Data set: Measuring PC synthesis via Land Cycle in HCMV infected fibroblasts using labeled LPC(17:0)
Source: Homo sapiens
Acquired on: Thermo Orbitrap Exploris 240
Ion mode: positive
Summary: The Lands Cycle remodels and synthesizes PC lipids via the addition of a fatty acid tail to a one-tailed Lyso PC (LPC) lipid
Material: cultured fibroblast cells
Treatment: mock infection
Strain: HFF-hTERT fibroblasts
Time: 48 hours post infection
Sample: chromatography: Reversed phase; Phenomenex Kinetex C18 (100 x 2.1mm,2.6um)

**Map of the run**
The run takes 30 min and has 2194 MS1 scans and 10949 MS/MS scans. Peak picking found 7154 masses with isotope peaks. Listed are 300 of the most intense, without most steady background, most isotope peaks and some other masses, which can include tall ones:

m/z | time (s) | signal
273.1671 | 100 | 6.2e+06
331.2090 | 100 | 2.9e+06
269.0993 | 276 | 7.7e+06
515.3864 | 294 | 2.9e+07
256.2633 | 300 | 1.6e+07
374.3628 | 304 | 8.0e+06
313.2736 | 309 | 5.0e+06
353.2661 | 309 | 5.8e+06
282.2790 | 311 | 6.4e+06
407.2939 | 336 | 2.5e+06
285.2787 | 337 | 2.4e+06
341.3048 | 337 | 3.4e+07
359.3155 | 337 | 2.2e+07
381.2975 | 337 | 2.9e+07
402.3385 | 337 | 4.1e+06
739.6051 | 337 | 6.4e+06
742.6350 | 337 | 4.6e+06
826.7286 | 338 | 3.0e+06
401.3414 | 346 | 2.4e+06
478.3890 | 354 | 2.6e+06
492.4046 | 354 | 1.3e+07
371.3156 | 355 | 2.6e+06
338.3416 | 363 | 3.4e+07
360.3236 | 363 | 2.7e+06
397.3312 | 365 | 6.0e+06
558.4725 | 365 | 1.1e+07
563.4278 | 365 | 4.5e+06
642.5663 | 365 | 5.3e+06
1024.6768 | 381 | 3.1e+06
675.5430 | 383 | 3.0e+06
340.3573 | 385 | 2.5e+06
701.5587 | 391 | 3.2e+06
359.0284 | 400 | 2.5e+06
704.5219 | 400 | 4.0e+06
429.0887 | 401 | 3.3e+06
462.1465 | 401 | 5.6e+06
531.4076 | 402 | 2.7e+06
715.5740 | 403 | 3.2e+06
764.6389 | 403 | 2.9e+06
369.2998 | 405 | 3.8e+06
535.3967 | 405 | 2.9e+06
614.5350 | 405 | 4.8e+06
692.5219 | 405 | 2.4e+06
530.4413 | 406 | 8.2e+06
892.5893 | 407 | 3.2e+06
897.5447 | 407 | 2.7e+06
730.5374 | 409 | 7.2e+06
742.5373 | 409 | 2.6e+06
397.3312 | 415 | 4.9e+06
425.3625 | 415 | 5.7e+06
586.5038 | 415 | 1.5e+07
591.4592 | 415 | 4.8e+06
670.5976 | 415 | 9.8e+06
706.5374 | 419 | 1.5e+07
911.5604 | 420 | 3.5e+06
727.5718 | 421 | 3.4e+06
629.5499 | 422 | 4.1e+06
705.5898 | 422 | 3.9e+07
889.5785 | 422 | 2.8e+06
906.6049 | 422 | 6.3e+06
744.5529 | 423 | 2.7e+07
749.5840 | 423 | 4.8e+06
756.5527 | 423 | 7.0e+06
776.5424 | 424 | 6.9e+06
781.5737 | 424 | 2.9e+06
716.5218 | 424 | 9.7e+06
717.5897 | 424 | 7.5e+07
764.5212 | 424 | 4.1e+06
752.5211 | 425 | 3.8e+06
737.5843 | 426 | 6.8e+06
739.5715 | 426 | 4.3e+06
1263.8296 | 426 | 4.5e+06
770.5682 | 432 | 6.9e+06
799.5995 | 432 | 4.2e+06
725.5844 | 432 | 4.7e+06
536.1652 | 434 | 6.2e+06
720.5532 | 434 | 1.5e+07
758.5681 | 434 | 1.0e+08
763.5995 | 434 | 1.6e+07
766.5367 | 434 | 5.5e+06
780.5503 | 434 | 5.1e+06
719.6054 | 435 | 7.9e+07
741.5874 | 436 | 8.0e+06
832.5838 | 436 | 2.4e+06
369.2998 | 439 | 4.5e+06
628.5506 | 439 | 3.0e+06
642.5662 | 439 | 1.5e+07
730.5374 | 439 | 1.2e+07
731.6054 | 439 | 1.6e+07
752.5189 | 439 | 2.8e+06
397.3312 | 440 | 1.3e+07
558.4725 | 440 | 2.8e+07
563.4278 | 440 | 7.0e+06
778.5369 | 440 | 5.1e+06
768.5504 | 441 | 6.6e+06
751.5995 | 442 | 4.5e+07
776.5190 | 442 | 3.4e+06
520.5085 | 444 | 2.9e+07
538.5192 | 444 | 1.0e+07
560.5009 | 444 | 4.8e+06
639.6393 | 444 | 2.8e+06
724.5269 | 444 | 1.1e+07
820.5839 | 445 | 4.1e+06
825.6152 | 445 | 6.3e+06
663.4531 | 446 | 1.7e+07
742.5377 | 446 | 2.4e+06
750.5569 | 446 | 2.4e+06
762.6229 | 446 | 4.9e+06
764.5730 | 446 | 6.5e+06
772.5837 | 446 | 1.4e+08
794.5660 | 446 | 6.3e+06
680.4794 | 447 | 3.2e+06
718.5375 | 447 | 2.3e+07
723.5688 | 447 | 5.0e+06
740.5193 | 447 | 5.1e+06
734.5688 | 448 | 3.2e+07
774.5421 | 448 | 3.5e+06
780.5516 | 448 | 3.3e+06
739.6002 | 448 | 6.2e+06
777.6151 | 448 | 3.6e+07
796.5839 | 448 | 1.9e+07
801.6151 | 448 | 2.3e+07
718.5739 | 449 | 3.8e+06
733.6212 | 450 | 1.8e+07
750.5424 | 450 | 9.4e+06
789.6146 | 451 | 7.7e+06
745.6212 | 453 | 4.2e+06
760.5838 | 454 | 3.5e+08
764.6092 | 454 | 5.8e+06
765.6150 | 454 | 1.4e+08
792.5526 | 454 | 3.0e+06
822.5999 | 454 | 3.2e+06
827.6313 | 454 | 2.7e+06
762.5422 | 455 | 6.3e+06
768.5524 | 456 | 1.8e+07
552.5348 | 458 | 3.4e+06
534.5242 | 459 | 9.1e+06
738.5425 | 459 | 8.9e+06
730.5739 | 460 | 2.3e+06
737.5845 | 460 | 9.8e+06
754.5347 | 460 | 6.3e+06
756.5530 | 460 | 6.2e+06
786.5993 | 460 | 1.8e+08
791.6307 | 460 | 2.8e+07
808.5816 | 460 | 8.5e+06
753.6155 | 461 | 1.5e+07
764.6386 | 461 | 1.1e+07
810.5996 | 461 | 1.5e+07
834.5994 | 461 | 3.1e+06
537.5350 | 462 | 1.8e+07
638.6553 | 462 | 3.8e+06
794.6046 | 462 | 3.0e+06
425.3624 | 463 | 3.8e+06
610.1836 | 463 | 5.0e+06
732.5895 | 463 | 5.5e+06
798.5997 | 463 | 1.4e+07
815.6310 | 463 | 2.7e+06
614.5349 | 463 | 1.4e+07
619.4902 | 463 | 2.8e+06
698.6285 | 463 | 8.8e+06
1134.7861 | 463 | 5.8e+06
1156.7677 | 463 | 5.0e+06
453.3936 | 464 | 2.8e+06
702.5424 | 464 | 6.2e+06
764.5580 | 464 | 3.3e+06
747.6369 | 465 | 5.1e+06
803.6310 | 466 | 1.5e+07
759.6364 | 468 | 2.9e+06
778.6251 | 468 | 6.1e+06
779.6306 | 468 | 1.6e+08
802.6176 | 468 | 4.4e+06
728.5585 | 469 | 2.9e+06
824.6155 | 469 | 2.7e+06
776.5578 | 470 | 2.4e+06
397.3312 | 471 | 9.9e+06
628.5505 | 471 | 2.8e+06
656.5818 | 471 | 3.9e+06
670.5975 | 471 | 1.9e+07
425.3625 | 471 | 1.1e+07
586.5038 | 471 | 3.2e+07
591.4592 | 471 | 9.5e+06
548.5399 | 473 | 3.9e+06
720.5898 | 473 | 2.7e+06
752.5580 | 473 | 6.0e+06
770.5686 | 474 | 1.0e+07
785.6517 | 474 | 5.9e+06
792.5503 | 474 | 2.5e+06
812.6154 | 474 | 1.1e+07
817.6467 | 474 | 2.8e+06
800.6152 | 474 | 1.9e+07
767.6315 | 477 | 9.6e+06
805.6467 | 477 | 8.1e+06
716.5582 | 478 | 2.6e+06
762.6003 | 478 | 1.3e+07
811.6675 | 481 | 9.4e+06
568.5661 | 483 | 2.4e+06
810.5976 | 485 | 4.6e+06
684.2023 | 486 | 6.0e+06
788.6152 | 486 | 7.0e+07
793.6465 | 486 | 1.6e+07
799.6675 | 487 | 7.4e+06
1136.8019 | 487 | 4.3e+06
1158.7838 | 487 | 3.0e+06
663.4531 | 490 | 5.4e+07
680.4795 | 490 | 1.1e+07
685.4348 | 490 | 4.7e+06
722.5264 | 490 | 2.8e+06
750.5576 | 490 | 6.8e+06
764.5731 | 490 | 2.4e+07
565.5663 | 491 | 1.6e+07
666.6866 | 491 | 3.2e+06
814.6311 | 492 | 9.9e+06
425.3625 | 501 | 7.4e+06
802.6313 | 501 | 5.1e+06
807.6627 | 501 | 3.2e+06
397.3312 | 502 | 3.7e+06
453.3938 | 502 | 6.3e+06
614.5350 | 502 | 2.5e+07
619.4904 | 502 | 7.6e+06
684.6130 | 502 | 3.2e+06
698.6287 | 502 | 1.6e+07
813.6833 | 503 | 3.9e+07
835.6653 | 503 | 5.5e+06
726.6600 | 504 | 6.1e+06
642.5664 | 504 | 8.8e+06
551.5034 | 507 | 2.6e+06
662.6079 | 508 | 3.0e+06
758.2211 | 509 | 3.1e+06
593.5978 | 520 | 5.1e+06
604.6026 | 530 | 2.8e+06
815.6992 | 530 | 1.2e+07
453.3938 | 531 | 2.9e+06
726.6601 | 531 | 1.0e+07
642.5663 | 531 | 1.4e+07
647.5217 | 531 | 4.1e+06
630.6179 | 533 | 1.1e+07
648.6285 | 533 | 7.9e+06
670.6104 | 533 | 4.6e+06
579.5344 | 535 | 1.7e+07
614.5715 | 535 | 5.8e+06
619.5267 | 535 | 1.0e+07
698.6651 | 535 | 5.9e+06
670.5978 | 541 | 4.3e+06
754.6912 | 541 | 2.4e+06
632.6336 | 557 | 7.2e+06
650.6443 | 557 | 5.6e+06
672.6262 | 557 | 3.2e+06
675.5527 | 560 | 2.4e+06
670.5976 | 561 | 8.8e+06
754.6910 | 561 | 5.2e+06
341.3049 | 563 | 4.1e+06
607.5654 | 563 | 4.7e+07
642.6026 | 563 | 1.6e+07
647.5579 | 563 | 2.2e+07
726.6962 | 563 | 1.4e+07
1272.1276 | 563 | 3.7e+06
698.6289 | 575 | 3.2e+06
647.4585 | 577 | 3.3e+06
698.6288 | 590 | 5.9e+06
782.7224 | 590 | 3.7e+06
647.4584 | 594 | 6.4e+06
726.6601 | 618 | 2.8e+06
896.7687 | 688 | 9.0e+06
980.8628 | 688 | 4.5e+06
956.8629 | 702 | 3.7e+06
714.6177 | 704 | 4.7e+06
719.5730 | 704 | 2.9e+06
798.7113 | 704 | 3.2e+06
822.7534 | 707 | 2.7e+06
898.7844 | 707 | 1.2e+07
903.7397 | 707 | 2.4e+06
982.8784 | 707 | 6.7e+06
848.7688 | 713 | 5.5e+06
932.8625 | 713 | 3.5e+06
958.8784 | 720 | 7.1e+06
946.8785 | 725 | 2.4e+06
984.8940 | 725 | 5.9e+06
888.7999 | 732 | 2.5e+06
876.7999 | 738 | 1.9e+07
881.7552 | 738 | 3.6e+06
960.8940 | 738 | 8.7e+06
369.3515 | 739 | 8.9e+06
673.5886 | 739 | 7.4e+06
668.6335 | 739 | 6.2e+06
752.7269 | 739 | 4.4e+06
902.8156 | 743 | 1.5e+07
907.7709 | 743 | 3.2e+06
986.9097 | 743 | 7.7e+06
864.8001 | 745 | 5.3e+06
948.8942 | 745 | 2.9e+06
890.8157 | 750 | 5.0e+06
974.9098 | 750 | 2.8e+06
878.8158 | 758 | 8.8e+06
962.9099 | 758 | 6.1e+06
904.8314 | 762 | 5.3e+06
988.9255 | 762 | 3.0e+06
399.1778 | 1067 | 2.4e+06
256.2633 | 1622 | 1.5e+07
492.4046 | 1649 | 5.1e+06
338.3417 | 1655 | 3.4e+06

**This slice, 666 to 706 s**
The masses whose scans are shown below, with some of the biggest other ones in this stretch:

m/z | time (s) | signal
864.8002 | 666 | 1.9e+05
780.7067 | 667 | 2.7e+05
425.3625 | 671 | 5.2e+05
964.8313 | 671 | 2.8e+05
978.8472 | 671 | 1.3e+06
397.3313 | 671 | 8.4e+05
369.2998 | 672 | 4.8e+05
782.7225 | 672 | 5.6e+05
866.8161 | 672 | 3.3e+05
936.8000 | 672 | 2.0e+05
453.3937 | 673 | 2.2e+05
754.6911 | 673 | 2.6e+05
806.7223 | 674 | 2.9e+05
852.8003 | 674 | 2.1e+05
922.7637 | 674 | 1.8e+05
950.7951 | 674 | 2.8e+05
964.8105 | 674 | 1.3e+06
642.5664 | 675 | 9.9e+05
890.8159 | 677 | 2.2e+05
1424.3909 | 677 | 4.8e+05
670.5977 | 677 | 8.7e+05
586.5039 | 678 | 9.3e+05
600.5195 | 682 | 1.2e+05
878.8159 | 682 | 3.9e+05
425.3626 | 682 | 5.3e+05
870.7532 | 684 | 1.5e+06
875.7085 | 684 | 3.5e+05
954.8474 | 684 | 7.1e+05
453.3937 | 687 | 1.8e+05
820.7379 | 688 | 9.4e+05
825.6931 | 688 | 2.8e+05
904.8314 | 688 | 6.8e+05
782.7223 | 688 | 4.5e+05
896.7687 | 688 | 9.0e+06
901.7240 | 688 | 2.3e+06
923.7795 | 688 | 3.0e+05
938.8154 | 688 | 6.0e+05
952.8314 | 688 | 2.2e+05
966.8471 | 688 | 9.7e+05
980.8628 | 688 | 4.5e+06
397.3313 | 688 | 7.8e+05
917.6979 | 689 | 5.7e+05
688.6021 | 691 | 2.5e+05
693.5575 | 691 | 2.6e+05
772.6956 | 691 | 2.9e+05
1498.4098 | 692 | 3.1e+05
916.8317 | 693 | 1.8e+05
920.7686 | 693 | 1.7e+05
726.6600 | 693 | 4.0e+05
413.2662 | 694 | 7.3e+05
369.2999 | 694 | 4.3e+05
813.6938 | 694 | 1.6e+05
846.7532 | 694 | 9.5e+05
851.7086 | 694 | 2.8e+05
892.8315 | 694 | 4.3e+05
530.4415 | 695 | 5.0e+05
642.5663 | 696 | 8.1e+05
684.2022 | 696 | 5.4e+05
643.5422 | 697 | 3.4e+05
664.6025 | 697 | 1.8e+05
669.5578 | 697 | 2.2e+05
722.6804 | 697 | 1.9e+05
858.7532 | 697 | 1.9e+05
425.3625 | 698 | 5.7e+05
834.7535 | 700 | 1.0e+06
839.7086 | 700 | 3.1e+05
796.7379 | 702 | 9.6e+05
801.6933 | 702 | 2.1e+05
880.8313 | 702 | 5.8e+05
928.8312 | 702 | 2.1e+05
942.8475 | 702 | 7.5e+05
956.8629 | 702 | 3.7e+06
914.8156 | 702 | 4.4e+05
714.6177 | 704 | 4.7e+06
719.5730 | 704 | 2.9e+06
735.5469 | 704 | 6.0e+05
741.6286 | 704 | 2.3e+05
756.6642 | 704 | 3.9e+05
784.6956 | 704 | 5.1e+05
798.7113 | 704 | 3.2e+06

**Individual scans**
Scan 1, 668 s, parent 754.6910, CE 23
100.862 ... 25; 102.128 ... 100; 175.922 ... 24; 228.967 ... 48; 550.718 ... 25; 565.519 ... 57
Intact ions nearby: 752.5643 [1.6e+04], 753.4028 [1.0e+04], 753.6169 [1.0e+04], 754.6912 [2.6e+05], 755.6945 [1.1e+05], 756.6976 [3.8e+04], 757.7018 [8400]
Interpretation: The ion is C46H92NO6+. Class: Glycerolipids.

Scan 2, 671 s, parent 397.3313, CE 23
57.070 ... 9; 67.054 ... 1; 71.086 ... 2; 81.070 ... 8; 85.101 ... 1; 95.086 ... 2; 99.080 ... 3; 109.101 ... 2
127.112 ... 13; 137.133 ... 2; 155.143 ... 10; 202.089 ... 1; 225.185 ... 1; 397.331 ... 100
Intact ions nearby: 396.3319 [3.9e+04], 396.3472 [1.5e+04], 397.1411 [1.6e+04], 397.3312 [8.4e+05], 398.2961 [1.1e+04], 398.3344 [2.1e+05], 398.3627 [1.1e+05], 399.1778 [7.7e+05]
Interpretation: Assigned product ions: 155.143 C10H19O+, 127.112 C8H15O+, 81.070 C6H9+, 57.070 C4H9+. The ion is C24H45O4+. Class: Fatty Acyls. Possibly formed in the source.

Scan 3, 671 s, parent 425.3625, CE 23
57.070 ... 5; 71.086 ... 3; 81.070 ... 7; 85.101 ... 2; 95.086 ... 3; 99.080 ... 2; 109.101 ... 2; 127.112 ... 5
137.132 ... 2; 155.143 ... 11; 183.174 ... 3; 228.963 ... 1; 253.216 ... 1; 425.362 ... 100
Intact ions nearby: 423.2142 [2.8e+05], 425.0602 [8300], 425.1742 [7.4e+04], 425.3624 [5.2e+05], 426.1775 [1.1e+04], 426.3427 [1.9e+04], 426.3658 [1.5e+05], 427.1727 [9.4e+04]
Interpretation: Assigned product ions: 155.143 C10H19O+, 127.112 C8H15O+, 81.070 C6H9+, 57.070 C4H9+. The ion is C26H49O4+. Possibly formed in the source.

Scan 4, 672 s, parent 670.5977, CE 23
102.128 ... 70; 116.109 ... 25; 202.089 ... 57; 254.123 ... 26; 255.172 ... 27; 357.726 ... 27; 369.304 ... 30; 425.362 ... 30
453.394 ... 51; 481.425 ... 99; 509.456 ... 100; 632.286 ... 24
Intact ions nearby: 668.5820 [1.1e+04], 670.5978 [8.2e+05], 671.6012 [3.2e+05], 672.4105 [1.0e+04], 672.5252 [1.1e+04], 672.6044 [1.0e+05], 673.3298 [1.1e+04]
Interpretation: Assigned ions: 509.456 C32H61O4+, 481.425 C30H57O4+, 453.394 C28H53O4+, 425.362 C26H49O4+. The ion is C40H80NO6+. Class: Glycerolipids.

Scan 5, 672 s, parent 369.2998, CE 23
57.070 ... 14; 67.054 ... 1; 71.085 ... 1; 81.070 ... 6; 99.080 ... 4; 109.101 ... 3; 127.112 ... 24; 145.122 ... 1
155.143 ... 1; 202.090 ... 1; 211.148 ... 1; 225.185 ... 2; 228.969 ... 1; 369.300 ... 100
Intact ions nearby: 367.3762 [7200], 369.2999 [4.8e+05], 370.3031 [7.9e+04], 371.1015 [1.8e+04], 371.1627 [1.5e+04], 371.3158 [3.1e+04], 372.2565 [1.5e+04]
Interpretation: Assigned ions: 127.112 C8H15O+, 99.080 C6H11O+, 81.070 C6H9+, 57.070 C4H9+. The ion is C22H41O4+. Class: Fatty Acyls. Possibly formed in the source.

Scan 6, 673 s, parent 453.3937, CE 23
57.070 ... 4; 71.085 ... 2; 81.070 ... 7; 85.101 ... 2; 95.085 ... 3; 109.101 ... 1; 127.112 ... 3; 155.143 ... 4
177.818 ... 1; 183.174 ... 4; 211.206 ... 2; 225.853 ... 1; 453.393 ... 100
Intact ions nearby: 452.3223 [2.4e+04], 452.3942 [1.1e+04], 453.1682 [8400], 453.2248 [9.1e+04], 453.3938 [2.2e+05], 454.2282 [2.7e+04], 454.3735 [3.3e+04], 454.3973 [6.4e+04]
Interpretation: Assigned ions: 183.174 C12H23O+, 155.143 C10H19O+, 127.112 C8H15O+, 95.085 C7H11+, 81.070 C6H9+, 57.070 C4H9+. The ion is C28H53O4+. Possibly formed in the source.

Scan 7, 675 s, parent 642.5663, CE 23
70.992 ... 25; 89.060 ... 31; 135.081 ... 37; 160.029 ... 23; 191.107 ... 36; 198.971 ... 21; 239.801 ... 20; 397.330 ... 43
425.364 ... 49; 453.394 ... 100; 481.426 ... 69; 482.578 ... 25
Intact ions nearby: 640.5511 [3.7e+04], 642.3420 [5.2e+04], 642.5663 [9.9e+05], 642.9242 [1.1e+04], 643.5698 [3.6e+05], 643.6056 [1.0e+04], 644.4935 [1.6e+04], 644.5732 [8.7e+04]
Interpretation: Fragment formulas: 481.426 C30H57O4+, 453.394 C28H53O4+, 425.364 C26H49O4+, 397.330 C24H45O4+. Ion formula probably C38H76NO6+.

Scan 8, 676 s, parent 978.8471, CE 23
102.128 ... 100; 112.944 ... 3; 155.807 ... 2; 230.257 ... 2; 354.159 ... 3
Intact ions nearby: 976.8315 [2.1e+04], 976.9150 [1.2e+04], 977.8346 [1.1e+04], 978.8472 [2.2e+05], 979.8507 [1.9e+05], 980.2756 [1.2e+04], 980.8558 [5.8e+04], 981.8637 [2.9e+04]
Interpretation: The ion is C63H112NO6+.

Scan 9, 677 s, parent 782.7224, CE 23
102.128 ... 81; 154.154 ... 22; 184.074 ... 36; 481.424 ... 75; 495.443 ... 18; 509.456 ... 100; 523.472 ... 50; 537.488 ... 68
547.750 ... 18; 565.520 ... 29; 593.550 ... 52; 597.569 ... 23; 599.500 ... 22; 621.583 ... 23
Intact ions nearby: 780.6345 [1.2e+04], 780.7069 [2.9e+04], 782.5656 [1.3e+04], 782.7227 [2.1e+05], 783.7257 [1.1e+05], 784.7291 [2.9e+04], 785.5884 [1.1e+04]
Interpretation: Peaks explained: 509.456 C32H61O4+, 102.128 C6H16N+. Formula only (level 4): ion C48H96NO6+; adduct uncertain.

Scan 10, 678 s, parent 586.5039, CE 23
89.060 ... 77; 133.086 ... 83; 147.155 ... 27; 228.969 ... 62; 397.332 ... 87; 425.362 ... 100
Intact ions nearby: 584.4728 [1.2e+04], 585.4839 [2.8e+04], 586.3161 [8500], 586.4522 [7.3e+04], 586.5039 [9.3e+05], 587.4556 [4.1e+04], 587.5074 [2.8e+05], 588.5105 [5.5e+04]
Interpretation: Assigned ions: 425.362 C26H49O4+, 397.332 C24H45O4+. Ion formula probably C34H68NO6+.

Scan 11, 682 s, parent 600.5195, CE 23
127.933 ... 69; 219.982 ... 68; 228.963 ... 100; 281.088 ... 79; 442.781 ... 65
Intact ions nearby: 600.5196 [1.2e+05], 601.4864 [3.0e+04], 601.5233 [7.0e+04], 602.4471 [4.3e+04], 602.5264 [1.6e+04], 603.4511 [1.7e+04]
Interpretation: Reads as inorganic or metal-containing ion.

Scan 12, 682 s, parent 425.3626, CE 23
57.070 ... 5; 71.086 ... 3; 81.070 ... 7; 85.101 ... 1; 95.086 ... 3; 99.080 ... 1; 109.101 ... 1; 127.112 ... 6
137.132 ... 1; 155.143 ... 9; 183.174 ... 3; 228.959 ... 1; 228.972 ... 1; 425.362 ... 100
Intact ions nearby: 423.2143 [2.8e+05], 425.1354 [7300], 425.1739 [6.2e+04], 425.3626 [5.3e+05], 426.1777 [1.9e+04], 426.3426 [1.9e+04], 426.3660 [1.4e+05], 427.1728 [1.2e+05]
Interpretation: Assigned product ions: 155.143 C10H19O+, 127.112 C8H15O+, 81.070 C6H9+, 57.070 C4H9+. The ion is C26H49O4+. Possibly formed in the source.

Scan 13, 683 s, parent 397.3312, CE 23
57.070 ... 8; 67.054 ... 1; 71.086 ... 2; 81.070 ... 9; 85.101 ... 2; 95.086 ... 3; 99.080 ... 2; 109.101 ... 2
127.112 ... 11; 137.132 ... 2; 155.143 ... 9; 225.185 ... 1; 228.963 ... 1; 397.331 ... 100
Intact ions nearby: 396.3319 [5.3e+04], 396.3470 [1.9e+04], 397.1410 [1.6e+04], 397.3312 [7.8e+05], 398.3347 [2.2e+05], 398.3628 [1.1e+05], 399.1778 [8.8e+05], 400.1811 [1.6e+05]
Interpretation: Fragment formulas: 127.112 C8H15O+, 81.070 C6H9+. The ion is C24H45O4+. Class: Fatty Acyls.

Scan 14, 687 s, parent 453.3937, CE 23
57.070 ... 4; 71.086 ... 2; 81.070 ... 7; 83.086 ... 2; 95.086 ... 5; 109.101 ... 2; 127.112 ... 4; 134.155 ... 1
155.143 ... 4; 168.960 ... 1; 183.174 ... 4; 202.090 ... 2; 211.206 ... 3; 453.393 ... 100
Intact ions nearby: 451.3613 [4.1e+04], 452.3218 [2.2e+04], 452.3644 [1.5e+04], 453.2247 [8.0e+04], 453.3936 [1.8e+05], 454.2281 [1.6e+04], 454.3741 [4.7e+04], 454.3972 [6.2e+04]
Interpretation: Assigned product ions: 155.143 C10H19O+, 95.086 C7H11+, 81.070 C6H9+, 57.070 C4H9+. The ion is C28H53O4+.

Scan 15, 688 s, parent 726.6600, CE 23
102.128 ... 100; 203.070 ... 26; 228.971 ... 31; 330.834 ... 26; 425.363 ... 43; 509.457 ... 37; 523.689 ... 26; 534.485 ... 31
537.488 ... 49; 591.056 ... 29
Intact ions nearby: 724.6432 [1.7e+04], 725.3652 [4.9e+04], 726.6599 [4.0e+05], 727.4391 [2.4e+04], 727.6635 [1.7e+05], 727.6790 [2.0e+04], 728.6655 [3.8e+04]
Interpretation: Assigned ions: 537.488 C34H65O4+, 509.457 C32H61O4+, 425.363 C26H49O4+. The ion is C44H88NO6+. Class: Glycerolipids.

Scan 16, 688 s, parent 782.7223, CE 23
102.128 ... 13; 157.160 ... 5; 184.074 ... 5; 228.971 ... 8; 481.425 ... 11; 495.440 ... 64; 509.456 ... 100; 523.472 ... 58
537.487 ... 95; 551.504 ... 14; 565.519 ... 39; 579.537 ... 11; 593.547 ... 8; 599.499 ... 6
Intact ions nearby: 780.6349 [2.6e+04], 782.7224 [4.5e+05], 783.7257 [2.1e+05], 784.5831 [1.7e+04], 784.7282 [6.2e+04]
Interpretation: Peaks explained: 537.487 C34H65O4+, 509.456 C32H61O4+. The ion is C48H96NO6+. Class: Glycerolipids.

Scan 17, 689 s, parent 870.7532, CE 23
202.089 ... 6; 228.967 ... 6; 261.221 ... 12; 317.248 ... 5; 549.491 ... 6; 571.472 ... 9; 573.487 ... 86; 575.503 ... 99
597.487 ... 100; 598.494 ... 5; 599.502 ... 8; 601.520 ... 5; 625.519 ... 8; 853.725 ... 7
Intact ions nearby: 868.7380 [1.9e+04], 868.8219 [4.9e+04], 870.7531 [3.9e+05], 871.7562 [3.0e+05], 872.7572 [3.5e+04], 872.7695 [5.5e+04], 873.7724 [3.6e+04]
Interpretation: Fragment formulas: 599.502 C39H67O4+, 597.487 C39H65O4+, 575.503 C37H67O4+, 573.487 C37H65O4+, 571.472 C37H63O4+, 261.221 C18H29O+. triacylglycerol; TG 52:5; C55H96O6; [M+NH4]+.

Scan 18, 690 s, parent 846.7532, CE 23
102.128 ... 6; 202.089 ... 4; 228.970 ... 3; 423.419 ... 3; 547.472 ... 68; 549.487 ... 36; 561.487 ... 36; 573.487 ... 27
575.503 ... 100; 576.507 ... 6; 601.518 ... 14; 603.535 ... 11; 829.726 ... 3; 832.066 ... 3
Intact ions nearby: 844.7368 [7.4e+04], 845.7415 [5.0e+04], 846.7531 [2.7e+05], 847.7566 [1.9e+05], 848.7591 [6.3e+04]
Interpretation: Fragments: 575.503 C37H67O4+, 549.487 C35H65O4+, 547.472 C35H63O4+. [M+NH4]+ of TG 50:3, C53H96O6 (rule-based lipid annotation).

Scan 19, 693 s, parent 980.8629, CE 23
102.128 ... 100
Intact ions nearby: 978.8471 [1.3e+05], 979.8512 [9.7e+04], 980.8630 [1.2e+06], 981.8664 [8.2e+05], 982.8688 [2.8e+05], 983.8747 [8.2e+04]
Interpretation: Ion formula probably C63H114NO6+. A better scan would help confirm this.

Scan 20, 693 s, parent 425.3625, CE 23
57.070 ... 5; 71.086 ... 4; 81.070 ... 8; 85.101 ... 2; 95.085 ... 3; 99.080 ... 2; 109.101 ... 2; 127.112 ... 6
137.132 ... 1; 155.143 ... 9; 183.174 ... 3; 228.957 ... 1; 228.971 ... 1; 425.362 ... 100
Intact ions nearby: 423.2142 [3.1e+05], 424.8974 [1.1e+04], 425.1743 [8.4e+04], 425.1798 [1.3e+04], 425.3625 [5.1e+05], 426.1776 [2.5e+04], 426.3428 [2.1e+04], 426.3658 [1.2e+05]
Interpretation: Fragment formulas: 183.174 C12H23O+, 155.143 C10H19O+, 127.112 C8H15O+, 81.070 C6H9+, 71.086 C5H11+, 57.070 C4H9+. The ion is C26H49O4+. Possibly formed in the source.

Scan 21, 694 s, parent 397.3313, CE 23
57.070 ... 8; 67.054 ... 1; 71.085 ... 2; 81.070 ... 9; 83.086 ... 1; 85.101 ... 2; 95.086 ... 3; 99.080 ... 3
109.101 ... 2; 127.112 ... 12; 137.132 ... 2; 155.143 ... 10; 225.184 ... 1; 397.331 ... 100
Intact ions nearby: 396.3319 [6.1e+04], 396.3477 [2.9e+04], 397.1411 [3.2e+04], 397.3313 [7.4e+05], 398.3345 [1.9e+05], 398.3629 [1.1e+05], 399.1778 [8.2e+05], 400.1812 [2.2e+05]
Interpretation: Assigned ions: 155.143 C10H19O+, 127.112 C8H15O+, 99.080 C6H11O+, 95.086 C7H11+, 81.070 C6H9+, 57.070 C4H9+. The ion is C24H45O4+. Class: Fatty Acyls.

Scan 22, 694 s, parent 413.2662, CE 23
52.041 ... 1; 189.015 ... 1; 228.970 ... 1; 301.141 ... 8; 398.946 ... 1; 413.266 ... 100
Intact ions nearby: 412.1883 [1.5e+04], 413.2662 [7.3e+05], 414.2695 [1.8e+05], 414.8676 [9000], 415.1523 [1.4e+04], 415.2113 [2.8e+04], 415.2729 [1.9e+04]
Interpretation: Peaks explained: 301.141 C16H22NaO4+, 189.015 C8H6NaO4+. Tentatively Dioctyl Phthalate, CCCCCCCCOC(=O)c1ccccc1C(=O)OCCCCCCCC or a related isomer (C24H38O4, [M+Na]+). Class: Benzene and substituted derivatives.
Chance of each structure for C24H38O4 [M+Na]+:
  Dioctyl Phthalate, CCCCCCCCOC(=O)c1ccccc1C(=O)OCCCCCCCC, p=49%
  Diisooctyl phthalate, CC(C)CCCCCOC(=O)c1ccccc1C(=O)OCCCCCC(C)C, p=15%
  CCCCCCCCOC(=O)c1ccccc1C(=O)OCC(C)CC(C)(C)C, p=7%
  CCCCCCC(C)OC(=O)c1ccccc1C(=O)OC(C)CCCCCC, p=4%
  not listed, p=25%

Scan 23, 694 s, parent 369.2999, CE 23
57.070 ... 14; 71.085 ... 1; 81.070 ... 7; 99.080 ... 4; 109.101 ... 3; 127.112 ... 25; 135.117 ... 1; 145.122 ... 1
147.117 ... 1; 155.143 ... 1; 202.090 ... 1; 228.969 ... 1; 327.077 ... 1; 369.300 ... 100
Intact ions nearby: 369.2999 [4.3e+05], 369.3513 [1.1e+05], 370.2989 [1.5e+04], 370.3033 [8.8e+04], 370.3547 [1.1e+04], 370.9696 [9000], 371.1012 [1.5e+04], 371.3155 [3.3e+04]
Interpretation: The ion is C22H41O4+. Class: Fatty Acyls. Possibly formed in the source.

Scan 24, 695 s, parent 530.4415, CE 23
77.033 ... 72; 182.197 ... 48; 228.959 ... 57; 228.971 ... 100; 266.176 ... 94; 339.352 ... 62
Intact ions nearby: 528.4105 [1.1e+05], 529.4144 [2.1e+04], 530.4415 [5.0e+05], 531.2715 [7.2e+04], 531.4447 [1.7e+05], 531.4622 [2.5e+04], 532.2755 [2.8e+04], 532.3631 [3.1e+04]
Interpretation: Ion formula probably C30H60NO6+. A better scan would help confirm this. Much of the strong signal is not assigned to this ion.

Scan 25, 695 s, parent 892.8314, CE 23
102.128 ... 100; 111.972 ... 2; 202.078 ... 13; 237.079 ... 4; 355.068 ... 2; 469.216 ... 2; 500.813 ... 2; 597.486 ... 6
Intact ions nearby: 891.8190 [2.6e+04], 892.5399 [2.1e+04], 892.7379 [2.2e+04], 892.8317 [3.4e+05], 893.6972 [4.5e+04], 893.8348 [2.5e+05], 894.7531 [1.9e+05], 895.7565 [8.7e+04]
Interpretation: Ion formula probably C56H110NO6+. Class: Glycerolipids.

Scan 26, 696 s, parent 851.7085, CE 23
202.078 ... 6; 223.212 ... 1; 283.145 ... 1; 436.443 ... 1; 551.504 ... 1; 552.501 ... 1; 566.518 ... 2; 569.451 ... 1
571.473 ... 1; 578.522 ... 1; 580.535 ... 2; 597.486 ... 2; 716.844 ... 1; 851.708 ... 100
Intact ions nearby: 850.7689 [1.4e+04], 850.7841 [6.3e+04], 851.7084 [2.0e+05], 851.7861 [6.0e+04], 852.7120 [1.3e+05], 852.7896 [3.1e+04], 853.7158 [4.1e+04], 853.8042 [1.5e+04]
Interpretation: Elutes with scan 18, and the two masses fit one molecule, C53H96O6, as [M+NH4]+ there and [M+Na]+ here. So this ion is probably C53H96NaO6+.

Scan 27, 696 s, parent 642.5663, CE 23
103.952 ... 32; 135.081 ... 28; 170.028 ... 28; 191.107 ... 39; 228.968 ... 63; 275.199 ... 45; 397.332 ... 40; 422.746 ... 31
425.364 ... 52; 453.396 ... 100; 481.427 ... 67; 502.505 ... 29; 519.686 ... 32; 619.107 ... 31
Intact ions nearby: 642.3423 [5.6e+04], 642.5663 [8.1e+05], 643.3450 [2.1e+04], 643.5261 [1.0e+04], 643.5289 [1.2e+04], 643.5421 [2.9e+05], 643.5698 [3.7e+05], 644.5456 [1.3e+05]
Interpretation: Fragments: 481.427 C30H57O4+, 425.364 C26H49O4+, 397.332 C24H45O4+, 191.107 C12H15O2+, 135.081 C9H11O+. The ion is C38H76NO6+.

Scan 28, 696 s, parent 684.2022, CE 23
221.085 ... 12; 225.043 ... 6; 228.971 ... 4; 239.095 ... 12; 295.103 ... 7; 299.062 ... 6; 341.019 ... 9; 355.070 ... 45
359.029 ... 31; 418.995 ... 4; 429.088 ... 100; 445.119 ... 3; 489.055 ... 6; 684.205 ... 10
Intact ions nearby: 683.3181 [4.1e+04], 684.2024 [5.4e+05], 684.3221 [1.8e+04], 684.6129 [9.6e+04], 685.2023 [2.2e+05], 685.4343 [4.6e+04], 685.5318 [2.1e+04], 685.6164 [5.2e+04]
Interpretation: Reads as siloxane background ion.

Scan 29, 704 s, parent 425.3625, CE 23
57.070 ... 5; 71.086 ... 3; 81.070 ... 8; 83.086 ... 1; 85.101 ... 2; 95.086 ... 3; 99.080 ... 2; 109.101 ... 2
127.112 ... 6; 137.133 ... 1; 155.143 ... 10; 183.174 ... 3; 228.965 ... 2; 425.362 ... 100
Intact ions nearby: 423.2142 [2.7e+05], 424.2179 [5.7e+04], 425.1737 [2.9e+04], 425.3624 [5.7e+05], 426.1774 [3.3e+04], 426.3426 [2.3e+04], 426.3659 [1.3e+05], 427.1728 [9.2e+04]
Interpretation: Peaks explained: 155.143 C10H19O+, 127.112 C8H15O+, 81.070 C6H9+, 57.070 C4H9+. The ion is C26H49O4+. Possibly formed in the source.

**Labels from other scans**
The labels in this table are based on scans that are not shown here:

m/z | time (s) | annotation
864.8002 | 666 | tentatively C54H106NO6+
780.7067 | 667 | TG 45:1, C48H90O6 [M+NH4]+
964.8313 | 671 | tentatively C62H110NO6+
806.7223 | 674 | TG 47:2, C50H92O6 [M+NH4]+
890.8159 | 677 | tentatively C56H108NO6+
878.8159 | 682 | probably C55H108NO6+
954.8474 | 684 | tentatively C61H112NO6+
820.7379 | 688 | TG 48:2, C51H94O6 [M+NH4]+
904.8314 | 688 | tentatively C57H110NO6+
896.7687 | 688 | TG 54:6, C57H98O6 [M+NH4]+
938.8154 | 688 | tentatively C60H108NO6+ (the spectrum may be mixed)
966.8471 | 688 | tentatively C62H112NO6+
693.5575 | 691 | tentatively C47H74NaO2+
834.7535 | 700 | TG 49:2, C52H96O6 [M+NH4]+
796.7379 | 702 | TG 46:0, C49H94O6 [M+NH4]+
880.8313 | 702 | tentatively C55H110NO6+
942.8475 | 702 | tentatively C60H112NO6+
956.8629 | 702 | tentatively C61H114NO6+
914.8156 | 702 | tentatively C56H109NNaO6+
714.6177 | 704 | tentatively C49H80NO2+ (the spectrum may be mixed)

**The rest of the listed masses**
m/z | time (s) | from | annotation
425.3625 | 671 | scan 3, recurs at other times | C26H49O4+ (perhaps background, or a peak's tail)
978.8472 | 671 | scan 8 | C63H112NO6+
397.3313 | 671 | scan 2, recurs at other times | C24H45O4+ (perhaps background, or a peak's tail)
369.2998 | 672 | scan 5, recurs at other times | C22H41O4+ (perhaps background, or a peak's tail)
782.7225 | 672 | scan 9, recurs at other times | C48H96NO6+ (perhaps background, or a peak's tail)
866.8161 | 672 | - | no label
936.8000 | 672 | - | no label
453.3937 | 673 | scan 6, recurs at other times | C28H53O4+ (perhaps background, or a peak's tail)
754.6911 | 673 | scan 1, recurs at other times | C46H92NO6+ (perhaps background, or a peak's tail)
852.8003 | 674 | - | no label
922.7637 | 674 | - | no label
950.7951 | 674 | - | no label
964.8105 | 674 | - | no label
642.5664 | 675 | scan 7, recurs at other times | tentatively C38H76NO6+ (perhaps background, or a peak's tail)
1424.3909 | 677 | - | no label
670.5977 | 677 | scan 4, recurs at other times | C40H80NO6+ (perhaps background, or a peak's tail)
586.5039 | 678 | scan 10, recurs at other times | tentatively C34H68NO6+ (perhaps background, or a peak's tail)
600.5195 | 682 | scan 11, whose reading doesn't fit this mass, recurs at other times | no label (perhaps background, or a peak's tail)
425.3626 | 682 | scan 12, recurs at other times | C26H49O4+ (perhaps background, or a peak's tail)
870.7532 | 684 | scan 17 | TG 52:5, C55H96O6 [M+NH4]+
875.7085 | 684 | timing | probably [M+Na]+ of the molecule that gives 870.7532 (TG 52:5)
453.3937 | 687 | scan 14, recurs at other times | C28H53O4+ (perhaps background, or a peak's tail)
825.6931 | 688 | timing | probably [M+Na]+ of the molecule that gives 820.7379 (TG 48:2)
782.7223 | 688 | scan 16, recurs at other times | C48H96NO6+ (perhaps background, or a peak's tail)
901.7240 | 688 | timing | probably [M+Na]+ of the molecule that gives 896.7687 (TG 54:6)
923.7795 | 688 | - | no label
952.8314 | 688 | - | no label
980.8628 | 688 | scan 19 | tentatively C63H114NO6+
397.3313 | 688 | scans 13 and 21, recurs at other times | C24H45O4+ (perhaps background, or a peak's tail)
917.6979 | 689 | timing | probably [M+K]+ of the molecule that gives 896.7687 (TG 54:6)
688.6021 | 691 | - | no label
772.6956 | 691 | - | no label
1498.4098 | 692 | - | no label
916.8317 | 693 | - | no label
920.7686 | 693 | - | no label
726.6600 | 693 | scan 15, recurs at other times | C44H88NO6+ (perhaps background, or a peak's tail)
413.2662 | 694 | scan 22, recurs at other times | tentatively Dioctyl Phthalate or an isomer, C24H38O4 [M+Na]+, usually a lab contaminant (perhaps background, or a peak's tail)
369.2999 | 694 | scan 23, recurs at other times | C22H41O4+ (perhaps background, or a peak's tail)
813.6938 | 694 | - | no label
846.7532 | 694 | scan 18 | TG 50:3, C53H96O6 [M+NH4]+
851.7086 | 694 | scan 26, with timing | probably [M+Na]+ of the molecule that gives 846.7532 (TG 50:3)
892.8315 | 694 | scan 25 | tentatively C56H110NO6+
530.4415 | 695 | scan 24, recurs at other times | tentatively C30H60NO6+ (the spectrum may be mixed) (perhaps background, or a peak's tail)
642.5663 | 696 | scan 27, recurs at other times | probably C38H76NO6+ (perhaps background, or a peak's tail)
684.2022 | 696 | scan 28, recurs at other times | probably a siloxane background ion (perhaps background, or a peak's tail)
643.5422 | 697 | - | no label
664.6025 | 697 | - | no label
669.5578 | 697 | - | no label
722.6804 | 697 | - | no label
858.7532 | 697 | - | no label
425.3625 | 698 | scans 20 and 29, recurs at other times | C26H49O4+ (perhaps background, or a peak's tail)
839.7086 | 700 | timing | probably [M+Na]+ of the molecule that gives 834.7535 (TG 49:2)
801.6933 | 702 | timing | probably [M+Na]+ of the molecule that gives 796.7379 (TG 46:0)
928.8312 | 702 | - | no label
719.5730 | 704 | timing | probably [M+Na]+ of the molecule that gives 714.6177 (tentatively C49H76O2)
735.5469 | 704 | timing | probably [M+K]+ of the molecule that gives 714.6177 (tentatively C49H76O2)
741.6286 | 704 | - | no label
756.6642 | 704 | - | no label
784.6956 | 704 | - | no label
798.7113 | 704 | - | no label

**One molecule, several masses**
- At 684 s, 2 masses probably come from one molecule, TG 52:5 (C55H96O6): 870.7532 [M+NH4]+ and 875.7085 [M+Na]+.
- At 688 s, 2 masses probably come from one molecule, TG 48:2 (C51H94O6): 820.7379 [M+NH4]+ and 825.6931 [M+Na]+.
- At 688 s, 3 masses probably come from one molecule, TG 54:6 (C57H98O6): 896.7687 [M+NH4]+, 901.7240 [M+Na]+ and 917.6979 [M+K]+.
- At 694 s, 2 masses probably come from one molecule, TG 50:3 (C53H96O6): 846.7532 [M+NH4]+ and 851.7086 [M+Na]+.
- At 700 s, 2 masses probably come from one molecule, TG 49:2 (C52H96O6): 834.7535 [M+NH4]+ and 839.7086 [M+Na]+.
- At 702 s, 2 masses probably come from one molecule, TG 46:0 (C49H94O6): 796.7379 [M+NH4]+ and 801.6933 [M+Na]+.
- At 704 s, 3 masses probably come from one molecule, C49H76O2: 714.6177 [M+NH4]+, 719.5730 [M+Na]+ and 735.5469 [M+K]+.